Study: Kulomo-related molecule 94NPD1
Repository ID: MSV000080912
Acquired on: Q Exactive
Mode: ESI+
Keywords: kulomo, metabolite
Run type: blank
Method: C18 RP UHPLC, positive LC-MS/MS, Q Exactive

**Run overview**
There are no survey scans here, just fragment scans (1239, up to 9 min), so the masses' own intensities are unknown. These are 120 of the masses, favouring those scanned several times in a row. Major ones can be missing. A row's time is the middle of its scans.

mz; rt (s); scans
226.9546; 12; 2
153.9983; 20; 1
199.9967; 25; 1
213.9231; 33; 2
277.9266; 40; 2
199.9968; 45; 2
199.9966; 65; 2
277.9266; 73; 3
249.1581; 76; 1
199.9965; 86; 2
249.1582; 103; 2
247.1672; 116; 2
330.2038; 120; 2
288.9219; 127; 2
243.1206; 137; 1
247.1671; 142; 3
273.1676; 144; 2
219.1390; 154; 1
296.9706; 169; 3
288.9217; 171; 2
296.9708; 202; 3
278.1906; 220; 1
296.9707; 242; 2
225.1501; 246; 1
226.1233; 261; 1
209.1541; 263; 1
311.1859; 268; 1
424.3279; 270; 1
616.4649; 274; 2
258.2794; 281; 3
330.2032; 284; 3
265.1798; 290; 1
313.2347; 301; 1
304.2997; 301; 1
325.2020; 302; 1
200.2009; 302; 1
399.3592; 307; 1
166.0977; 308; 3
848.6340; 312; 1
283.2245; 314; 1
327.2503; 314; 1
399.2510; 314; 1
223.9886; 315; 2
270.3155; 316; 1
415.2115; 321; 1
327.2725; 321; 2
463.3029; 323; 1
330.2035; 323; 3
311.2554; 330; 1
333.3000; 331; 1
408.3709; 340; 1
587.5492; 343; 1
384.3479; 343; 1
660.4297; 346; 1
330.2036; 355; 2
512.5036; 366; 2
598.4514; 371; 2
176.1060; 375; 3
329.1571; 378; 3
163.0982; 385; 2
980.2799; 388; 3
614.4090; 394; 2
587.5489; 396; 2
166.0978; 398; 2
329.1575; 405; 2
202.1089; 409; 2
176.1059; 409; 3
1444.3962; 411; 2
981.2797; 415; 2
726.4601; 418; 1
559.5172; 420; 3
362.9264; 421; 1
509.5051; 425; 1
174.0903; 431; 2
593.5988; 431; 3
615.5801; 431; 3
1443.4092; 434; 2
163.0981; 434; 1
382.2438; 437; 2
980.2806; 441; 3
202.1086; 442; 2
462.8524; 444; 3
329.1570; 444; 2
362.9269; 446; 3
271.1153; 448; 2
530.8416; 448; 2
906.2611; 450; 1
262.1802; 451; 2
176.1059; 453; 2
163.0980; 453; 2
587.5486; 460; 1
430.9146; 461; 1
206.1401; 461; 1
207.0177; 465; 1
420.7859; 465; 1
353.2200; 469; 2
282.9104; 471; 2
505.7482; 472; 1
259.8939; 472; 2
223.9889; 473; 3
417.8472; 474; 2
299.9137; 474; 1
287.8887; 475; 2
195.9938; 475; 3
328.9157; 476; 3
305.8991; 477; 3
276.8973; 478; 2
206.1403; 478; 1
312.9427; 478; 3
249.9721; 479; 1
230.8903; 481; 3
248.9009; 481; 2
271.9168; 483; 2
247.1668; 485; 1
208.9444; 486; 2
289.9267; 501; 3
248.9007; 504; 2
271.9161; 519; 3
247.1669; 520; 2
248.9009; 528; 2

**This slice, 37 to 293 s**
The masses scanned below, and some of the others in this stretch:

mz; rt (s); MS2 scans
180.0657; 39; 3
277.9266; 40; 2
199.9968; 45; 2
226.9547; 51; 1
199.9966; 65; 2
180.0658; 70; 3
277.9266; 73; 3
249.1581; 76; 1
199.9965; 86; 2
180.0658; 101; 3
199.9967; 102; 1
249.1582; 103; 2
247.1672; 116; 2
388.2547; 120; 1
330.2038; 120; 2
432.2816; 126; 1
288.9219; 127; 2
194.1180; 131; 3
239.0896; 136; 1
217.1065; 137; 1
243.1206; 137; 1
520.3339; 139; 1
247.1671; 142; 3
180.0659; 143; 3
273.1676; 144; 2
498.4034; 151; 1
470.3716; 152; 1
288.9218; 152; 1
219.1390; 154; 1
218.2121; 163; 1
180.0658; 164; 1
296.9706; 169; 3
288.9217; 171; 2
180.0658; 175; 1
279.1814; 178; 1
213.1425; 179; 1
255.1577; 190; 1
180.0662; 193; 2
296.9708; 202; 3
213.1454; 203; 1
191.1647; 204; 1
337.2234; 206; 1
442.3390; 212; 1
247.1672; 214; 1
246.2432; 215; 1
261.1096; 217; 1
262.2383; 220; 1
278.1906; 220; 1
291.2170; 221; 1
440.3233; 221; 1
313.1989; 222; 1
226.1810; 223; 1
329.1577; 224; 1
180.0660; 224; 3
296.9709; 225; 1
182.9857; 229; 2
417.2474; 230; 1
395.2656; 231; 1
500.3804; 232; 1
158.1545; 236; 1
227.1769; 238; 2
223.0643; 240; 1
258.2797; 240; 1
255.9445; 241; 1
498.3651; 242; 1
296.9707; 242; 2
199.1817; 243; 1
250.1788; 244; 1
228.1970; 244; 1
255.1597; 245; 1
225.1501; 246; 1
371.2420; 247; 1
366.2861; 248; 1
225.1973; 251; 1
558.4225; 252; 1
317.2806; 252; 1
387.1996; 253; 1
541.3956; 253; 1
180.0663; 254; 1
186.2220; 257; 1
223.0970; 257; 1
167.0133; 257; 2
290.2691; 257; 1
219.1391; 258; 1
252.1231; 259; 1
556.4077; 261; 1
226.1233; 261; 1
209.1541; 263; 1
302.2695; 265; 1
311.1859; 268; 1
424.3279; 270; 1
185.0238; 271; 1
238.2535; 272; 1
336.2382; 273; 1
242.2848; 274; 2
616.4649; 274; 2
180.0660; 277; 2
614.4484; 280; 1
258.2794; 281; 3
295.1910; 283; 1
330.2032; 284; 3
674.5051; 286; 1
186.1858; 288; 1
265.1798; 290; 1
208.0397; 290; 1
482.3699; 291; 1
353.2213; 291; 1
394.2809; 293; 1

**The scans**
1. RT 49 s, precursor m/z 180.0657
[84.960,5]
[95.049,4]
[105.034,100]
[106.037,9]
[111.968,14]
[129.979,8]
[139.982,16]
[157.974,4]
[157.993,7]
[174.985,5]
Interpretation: Composition C9H10NO3+; not identified further. Confidence 1.00. Likely class: Benzene and substituted derivatives.
Assigned peaks: 95.049 = C6H7O+ (loss of C3H3NO2); 105.034 = C7H5O+ (loss of C2H5NO2)

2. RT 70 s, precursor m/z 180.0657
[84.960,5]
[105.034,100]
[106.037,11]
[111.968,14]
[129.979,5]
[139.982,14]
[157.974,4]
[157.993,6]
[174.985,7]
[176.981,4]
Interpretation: Composition C9H10NO3+; not identified further. Confidence 1.00. Likely class: Benzene and substituted derivatives.
Assigned peaks: 105.034 = C7H5O+ (loss of C2H5NO2)

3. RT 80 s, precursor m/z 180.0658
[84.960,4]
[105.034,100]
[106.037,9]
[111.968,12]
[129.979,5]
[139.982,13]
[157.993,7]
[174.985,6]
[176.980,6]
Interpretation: Composition C9H10NO3+; not identified further. Confidence 1.00. Likely class: Benzene and substituted derivatives.
Assigned peaks: 105.034 = C7H5O+ (loss of C2H5NO2)

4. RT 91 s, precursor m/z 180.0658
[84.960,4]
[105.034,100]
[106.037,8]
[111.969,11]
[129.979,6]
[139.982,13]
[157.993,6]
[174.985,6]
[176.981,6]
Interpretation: Composition C9H10NO3+; not identified further. Confidence 1.00. Likely class: Benzene and substituted derivatives.
Assigned peaks: 105.034 = C7H5O+ (loss of C2H5NO2)

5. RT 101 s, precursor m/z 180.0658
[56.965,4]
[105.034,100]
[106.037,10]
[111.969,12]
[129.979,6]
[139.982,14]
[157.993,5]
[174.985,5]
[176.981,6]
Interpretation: Composition C9H10NO3+; not identified further. Confidence 1.00. Likely class: Benzene and substituted derivatives.
Assigned peaks: 105.034 = C7H5O+ (loss of C2H5NO2)

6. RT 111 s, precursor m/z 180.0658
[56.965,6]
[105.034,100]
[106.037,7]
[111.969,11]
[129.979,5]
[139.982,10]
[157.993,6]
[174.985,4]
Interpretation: Composition C9H10NO3+; not identified further. Confidence 1.00. Likely class: Benzene and substituted derivatives.
Assigned peaks: 105.034 = C7H5O+ (loss of C2H5NO2)

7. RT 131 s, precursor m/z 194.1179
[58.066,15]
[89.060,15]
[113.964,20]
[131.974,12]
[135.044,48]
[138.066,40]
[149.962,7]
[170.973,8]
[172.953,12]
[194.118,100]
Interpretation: C11H16NO2+; most likely C11H15NO2 as [M+H]+. No structure assigned. Confidence 0.90.
Assigned peaks: 58.066 = C3H8N+; 135.044 = C8H7O2+ (loss of C3H9N); 194.118 = C11H16NO2+ precursor

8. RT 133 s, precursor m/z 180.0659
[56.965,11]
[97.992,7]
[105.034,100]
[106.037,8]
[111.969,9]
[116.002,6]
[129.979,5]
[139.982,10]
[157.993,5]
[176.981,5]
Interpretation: Composition C9H10NO3+; not identified further. Confidence 1.00. Likely class: Benzene and substituted derivatives.
Assigned peaks: 105.034 = C7H5O+ (loss of C2H5NO2)

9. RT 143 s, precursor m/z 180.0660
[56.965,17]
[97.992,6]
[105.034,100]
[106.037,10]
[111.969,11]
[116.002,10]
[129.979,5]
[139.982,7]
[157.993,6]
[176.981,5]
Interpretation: Composition C9H10NO3+; not identified further. Confidence 1.00. Likely class: Benzene and substituted derivatives.
Assigned peaks: 105.034 = C7H5O+ (loss of C2H5NO2)

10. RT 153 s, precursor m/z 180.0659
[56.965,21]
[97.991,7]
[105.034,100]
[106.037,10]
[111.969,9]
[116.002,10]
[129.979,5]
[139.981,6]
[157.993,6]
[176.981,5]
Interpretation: Composition C9H10NO3+; not identified further. Confidence 1.00. Likely class: Benzene and substituted derivatives.
Assigned peaks: 105.034 = C7H5O+ (loss of C2H5NO2)

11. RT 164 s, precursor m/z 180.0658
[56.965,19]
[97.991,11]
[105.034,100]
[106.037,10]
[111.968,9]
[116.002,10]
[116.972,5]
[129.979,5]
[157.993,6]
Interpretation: Composition C9H10NO3+; not identified further. Confidence 1.00. Likely class: Benzene and substituted derivatives.
Assigned peaks: 105.034 = C7H5O+ (loss of C2H5NO2)

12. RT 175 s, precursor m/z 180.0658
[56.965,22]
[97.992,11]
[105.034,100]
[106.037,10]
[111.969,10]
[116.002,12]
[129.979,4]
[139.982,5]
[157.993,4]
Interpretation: Composition C9H10NO3+; not identified further. Confidence 1.00. Likely class: Benzene and substituted derivatives.
Assigned peaks: 105.034 = C7H5O+ (loss of C2H5NO2)

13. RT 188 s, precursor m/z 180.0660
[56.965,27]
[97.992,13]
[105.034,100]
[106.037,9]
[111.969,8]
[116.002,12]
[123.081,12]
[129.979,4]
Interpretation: Composition C9H10NO3+; not identified further. Confidence 1.00. Likely class: Benzene and substituted derivatives.
Assigned peaks: 105.034 = C7H5O+ (loss of C2H5NO2)

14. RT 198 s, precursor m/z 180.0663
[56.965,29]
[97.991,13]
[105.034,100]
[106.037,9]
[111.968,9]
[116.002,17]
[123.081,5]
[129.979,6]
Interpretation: Composition C9H10NO3+; not identified further. Confidence 1.00. Likely class: Benzene and substituted derivatives.
Assigned peaks: 105.034 = C7H5O+ (loss of C2H5NO2)

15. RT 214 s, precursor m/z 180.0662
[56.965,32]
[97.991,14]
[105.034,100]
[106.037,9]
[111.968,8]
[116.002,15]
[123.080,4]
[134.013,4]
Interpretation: Composition C9H10NO3+; not identified further. Confidence 1.00. Likely class: Benzene and substituted derivatives.
Assigned peaks: 105.034 = C7H5O+ (loss of C2H5NO2)

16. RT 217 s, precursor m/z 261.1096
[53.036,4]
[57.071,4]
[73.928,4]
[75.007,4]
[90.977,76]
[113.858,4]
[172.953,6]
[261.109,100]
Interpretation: Likely inorganic or metal-containing ion. Confidence 0.80.

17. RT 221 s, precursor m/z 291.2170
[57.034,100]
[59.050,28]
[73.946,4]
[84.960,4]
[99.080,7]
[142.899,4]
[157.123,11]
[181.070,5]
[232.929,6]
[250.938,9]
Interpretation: C15H31O5+; most likely C15H30O5 as [M+H]+. No structure assigned. Confidence 0.89. Likely class: Organooxygen compounds.
Assigned peaks: 57.034 = C3H5O+; 59.050 = C3H7O+; 99.080 = C6H11O+; 157.123 = C9H17O2+
Candidates, with the chance of each: C=CCOCC(C)OCC(C)OCC(C)OCC(C)O as [M+H]+, p=0.34; 2-[2-[2-(2-prop-2-enoxypropoxy)propoxy]propoxy]propan-1-ol, C=CCOC(C)COC(C)COC(C)COC(C)CO as [M+H]+, p=0.12; PPG (5), CC(O)COC(C)COC(C)COC(C)COC(C)CO as [M+H-H2O]+, p=0.07; something else, p=0.47

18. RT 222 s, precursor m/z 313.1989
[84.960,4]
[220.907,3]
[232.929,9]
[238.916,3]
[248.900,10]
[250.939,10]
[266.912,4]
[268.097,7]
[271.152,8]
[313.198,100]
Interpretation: Appears at about the same time as scan 17, and together they fit one molecule, C15H30O5, as [M+H]+ there and [M+Na]+ here. So this ion is probably C15H30NaO5+.

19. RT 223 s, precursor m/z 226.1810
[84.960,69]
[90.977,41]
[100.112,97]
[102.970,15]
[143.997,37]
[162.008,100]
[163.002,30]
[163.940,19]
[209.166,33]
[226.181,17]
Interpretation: Composition C13H24NO2+; not identified further. A better scan would help confirm this. Much of the strong signal is not assigned to this ion.

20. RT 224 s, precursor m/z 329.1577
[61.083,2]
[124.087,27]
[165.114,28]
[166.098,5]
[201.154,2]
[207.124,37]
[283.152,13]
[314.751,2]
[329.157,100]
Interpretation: Losses from the precursor: CH2O2 to 283.152. No formula scored well. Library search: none.

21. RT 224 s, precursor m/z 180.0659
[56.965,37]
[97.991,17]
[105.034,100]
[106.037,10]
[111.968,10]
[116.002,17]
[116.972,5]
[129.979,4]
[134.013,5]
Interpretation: Composition C9H10NO3+; not identified further. Confidence 1.00. Likely class: Benzene and substituted derivatives.
Assigned peaks: 105.034 = C7H5O+ (loss of C2H5NO2)

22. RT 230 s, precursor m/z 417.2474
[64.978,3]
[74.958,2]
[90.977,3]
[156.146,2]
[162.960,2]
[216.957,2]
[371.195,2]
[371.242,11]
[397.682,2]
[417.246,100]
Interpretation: Best ion formula, uncertain: C19H38NaO8+. Another ion of the same compound would help confirm this.

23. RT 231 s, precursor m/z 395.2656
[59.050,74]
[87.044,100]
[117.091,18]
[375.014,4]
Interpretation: Best ion formula, uncertain: C19H39O8+. Confidence 0.79.
Assigned peaks: 59.050 = C3H7O+; 87.044 = C4H7O2+; 117.091 = C6H13O2+

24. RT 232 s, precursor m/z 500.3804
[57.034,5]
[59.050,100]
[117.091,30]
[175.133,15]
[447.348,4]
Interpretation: Likely PPG (8), CC(O)COC(C)COC(C)COC(C)COC(C)COC(C)COC(C)COC(C)CO (C24H50O9, [M+NH4]+). Confidence 0.72. Likely class: Organooxygen compounds.
Assigned peaks: 57.034 = C3H5O+; 59.050 = C3H7O+; 117.091 = C6H13O2+; 175.133 = C9H19O3+
Candidates for C24H50O9 [M+NH4]+, with the chance of each: PPG (8), CC(O)COC(C)COC(C)COC(C)COC(C)COC(C)COC(C)COC(C)CO, p=0.72; CC(O)COC(C)COC(C)COC(C)COCC(C)OCC(C)OCC(C)OCC(C)O, p=0.06; something else, p=0.22

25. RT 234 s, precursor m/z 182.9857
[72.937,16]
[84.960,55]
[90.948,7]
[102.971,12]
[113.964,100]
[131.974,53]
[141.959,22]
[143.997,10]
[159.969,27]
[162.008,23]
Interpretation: Likely inorganic or metal-containing ion. Confidence 0.80.

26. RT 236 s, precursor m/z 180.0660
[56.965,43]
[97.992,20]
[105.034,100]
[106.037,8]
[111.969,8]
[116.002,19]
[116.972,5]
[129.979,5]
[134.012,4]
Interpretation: Composition C9H10NO3+; not identified further. Confidence 1.00. Likely class: Benzene and substituted derivatives.
Assigned peaks: 105.034 = C7H5O+ (loss of C2H5NO2)

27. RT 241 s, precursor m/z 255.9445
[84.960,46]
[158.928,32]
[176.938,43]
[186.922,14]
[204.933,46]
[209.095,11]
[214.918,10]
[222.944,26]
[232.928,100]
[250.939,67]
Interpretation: Likely inorganic or metal-containing ion. Confidence 0.80.

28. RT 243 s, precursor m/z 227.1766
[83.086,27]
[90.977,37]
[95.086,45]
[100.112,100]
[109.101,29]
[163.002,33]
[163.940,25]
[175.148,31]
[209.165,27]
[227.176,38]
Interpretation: Best ion formula, uncertain: C12H23N2O2+. Confidence 0.84.
Assigned peaks: 83.086 = C6H11+; 95.086 = C7H11+; 100.112 = C6H14N+; 109.101 = C8H13+; 209.165 = C12H21N2O+ (loss of H2O); 227.176 = C12H23N2O2+ precursor

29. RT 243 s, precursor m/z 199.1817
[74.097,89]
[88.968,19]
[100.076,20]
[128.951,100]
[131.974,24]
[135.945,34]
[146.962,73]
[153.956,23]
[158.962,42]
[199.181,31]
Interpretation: C11H23N2O+; most likely C11H22N2O as [M+H]+. No structure assigned. Much of the strong signal is not assigned to this ion.

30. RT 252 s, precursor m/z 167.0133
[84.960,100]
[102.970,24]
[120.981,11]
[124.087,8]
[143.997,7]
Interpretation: Likely inorganic or metal-containing ion. Confidence 0.80.

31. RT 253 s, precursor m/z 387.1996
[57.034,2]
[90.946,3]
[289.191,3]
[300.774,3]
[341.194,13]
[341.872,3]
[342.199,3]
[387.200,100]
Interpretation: Losses from the precursor: CH2O2 to 341.194. No formula scored well. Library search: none.

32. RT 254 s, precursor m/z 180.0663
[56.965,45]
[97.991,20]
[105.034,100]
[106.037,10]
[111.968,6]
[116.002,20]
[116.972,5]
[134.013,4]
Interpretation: Composition C9H10NO3+; not identified further. Confidence 1.00. Likely class: Benzene and substituted derivatives.
Assigned peaks: 105.034 = C7H5O+ (loss of C2H5NO2)

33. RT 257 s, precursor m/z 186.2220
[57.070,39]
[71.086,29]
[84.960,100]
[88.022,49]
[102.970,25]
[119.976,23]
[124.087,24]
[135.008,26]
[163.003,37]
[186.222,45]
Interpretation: Best ion formula, uncertain: C12H28N+. Much of the strong signal is not assigned to this ion.

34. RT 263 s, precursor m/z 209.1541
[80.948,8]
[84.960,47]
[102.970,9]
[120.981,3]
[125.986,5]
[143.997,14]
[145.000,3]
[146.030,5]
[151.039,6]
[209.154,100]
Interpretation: Best ion formula, uncertain: C13H21O2+. This spectrum alone may not be enough to confirm it.

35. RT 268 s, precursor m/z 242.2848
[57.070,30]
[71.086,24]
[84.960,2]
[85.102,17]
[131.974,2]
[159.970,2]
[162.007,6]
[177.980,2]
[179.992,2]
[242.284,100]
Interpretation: Composition C16H36N+; not identified further. Confidence 1.00. Likely class: Organonitrogen compounds.
Assigned peaks: 57.070 = C4H9+; 71.086 = C5H11+; 85.102 = C6H13+; 242.284 = C16H36N+ precursor

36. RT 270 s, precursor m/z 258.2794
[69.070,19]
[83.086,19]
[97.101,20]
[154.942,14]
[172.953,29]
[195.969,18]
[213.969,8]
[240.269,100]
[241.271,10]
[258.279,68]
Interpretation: C16H36NO+; most likely C16H35NO as [M+H]+. No structure assigned. Confidence 0.98.
Assigned peaks: 69.070 = C5H9+; 83.086 = C6H11+; 97.101 = C7H13+; 240.269 = C16H34N+ (loss of H2O); 258.279 = C16H36NO+ precursor
Candidates for C16H35NO [M+H]+, with the chance of each: 1-aminohexadecan-2-ol, CCCCCCCCCCCCCCC(O)CN, p=0.23; something else, p=0.77

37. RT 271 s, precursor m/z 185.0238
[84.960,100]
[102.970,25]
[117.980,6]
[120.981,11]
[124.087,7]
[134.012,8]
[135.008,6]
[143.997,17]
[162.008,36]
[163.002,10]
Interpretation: Likely calcium adduct ion: CaC5H9N2O3+. Confidence 0.93.

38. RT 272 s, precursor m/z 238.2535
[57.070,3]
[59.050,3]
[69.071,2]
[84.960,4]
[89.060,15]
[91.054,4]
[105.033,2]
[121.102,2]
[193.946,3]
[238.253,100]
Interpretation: No formula scored well. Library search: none.

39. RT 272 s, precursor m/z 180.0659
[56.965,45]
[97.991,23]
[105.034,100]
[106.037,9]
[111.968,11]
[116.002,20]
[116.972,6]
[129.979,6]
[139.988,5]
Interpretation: Composition C9H10NO3+; not identified further. Confidence 1.00. Likely class: Benzene and substituted derivatives.
Assigned peaks: 105.034 = C7H5O+ (loss of C2H5NO2)

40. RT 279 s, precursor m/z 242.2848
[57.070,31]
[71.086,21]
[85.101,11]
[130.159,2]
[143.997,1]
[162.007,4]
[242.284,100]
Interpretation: Composition C16H36N+; not identified further. Confidence 1.00. Likely class: Organonitrogen compounds.
Assigned peaks: 57.070 = C4H9+; 71.086 = C5H11+; 85.101 = C6H13+; 130.159 = C8H20N+; 242.284 = C16H36N+ precursor

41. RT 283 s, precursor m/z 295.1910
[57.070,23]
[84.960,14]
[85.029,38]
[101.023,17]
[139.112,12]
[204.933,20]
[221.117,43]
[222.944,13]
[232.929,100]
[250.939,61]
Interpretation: Best ion formula, uncertain: C17H27O4+. This spectrum alone may not be enough to confirm it. Much of the strong signal is not assigned to this ion.

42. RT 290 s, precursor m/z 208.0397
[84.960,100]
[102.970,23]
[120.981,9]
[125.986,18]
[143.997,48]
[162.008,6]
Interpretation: Likely calcium adduct ion: CaC7H10N3O2+. Confidence 0.80.

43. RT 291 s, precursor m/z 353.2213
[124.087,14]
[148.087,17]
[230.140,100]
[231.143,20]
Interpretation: Likely magnesium adduct ion: MgC13H35N3O4S+. A better scan would help confirm this. Confidence 0.66.

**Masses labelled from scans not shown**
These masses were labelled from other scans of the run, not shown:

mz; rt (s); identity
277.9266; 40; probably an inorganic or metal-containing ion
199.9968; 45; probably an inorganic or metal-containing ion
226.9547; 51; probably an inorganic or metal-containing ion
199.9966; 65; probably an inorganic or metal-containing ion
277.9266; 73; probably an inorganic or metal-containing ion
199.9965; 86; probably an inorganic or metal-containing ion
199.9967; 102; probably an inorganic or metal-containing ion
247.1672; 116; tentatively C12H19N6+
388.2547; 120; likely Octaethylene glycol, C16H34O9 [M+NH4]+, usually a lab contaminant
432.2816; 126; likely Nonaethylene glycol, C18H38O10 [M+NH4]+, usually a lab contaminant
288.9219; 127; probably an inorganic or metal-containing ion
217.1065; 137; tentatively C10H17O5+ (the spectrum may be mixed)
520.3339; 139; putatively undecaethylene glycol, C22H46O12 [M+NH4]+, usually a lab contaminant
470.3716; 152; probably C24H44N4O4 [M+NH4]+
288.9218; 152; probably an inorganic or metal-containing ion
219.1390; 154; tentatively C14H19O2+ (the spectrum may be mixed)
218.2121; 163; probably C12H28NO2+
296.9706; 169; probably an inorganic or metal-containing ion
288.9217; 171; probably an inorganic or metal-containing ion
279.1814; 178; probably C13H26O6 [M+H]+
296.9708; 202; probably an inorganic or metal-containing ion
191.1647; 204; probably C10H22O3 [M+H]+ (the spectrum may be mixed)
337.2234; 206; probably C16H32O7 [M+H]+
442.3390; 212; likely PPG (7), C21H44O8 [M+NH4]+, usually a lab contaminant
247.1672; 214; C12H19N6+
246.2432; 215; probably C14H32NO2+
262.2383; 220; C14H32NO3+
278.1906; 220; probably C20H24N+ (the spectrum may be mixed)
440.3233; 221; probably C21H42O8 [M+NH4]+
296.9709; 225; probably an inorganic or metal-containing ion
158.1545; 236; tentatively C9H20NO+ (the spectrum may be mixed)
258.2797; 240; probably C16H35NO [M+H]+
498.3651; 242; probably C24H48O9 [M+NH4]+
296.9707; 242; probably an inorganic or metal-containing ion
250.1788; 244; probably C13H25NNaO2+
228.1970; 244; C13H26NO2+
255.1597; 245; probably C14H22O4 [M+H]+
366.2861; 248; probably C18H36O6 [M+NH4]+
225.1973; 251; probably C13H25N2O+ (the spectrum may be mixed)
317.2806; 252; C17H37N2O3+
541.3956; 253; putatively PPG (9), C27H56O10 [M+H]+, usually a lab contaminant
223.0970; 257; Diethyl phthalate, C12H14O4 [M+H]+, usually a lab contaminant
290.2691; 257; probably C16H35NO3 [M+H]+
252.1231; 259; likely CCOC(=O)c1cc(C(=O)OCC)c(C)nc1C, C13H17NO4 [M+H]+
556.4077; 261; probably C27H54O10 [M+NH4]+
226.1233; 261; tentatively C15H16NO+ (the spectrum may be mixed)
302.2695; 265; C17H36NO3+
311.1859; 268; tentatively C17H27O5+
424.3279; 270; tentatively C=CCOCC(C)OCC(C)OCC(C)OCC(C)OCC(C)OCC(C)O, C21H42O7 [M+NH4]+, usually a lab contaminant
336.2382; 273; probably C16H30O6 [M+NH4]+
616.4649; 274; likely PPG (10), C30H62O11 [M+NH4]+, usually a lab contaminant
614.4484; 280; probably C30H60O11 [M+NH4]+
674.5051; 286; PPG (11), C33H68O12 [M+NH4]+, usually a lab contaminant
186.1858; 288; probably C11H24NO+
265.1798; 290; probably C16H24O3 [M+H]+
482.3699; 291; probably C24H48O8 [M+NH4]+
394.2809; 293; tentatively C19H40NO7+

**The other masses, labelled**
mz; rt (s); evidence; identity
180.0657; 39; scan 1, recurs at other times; C9H10NO3+ (perhaps background, or a peak's tail)
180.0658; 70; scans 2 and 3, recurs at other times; C9H10NO3+ (perhaps background, or a peak's tail)
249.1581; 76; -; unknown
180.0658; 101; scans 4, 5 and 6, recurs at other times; C9H10NO3+ (perhaps background, or a peak's tail)
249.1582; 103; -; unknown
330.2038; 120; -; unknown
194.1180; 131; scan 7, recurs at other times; probably C11H15NO2 [M+H]+ (perhaps background, or a peak's tail)
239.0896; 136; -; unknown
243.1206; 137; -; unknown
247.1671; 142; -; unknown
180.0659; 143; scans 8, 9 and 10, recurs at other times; C9H10NO3+ (perhaps background, or a peak's tail)
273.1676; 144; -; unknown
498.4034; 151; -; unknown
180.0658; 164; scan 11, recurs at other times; C9H10NO3+ (perhaps background, or a peak's tail)
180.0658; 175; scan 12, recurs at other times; C9H10NO3+ (perhaps background, or a peak's tail)
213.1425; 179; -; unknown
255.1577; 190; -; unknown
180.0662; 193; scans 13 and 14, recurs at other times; C9H10NO3+ (perhaps background, or a peak's tail)
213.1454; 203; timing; probably [M+Na]+ of the molecule that gives 191.1647 (C10H22O3)
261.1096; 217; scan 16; probably an inorganic or metal-containing ion
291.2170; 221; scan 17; probably C15H30O5 [M+H]+
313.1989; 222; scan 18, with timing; probably [M+Na]+ of the molecule that gives 291.2170 (C15H30O5)
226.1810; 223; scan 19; probably C13H24NO2+ (the spectrum may be mixed)
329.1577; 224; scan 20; unknown
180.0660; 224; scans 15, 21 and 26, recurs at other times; C9H10NO3+ (perhaps background, or a peak's tail)
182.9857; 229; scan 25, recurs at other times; probably an inorganic or metal-containing ion (perhaps background, or a peak's tail)
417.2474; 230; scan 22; tentatively C19H38NaO8+
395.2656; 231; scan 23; tentatively C19H39O8+
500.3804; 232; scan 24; likely PPG (8), C24H50O9 [M+NH4]+, usually a lab contaminant
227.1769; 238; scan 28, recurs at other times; tentatively C12H23N2O2+ (perhaps background, or a peak's tail)
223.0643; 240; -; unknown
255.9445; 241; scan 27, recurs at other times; probably an inorganic or metal-containing ion (perhaps background, or a peak's tail)
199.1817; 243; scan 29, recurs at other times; probably C11H22N2O [M+H]+ (the spectrum may be mixed) (perhaps background, or a peak's tail)
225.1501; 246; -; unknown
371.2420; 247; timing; probably [M+Na]+ of the molecule that gives 366.2861 (C18H36O6)
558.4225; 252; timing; probably [M+NH4]+ of the molecule that gives 541.3956 (putatively PPG (9)), usually a lab contaminant
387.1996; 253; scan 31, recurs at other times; unknown (perhaps background, or a peak's tail)
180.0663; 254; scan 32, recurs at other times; C9H10NO3+ (perhaps background, or a peak's tail)
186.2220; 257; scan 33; tentatively C12H28N+ (the spectrum may be mixed)
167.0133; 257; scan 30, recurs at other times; probably an inorganic or metal-containing ion (perhaps background, or a peak's tail)
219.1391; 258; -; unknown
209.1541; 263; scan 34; tentatively C13H21O2+
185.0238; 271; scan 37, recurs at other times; probably a calcium adduct ion (perhaps background, or a peak's tail)
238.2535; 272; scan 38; unknown
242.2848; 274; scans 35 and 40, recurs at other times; C16H36N+ (perhaps background, or a peak's tail)
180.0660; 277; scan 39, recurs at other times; C9H10NO3+ (perhaps background, or a peak's tail)
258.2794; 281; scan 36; probably C16H35NO [M+H]+
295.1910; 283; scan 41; tentatively C17H27O4+ (the spectrum may be mixed)
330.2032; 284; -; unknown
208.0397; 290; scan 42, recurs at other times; probably a calcium adduct ion (perhaps background, or a peak's tail)
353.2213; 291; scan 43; probably a magnesium adduct ion

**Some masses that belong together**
- At 204 s, 2 masses probably come from one molecule, C10H22O3: 191.1647 [M+H]+ and 213.1454 [M+Na]+.
- At 221 s, 2 masses probably come from one molecule, C15H30O5: 291.2170 [M+H]+ and 313.1989 [M+Na]+.
- At 248 s, 2 masses probably come from one molecule, C18H36O6: 366.2861 [M+NH4]+ and 371.2420 [M+Na]+.
- At 253 s, 2 masses probably come from one molecule, putatively PPG (9) (C27H56O10), usually a lab contaminant: 541.3956 [M+H]+ and 558.4225 [M+NH4]+.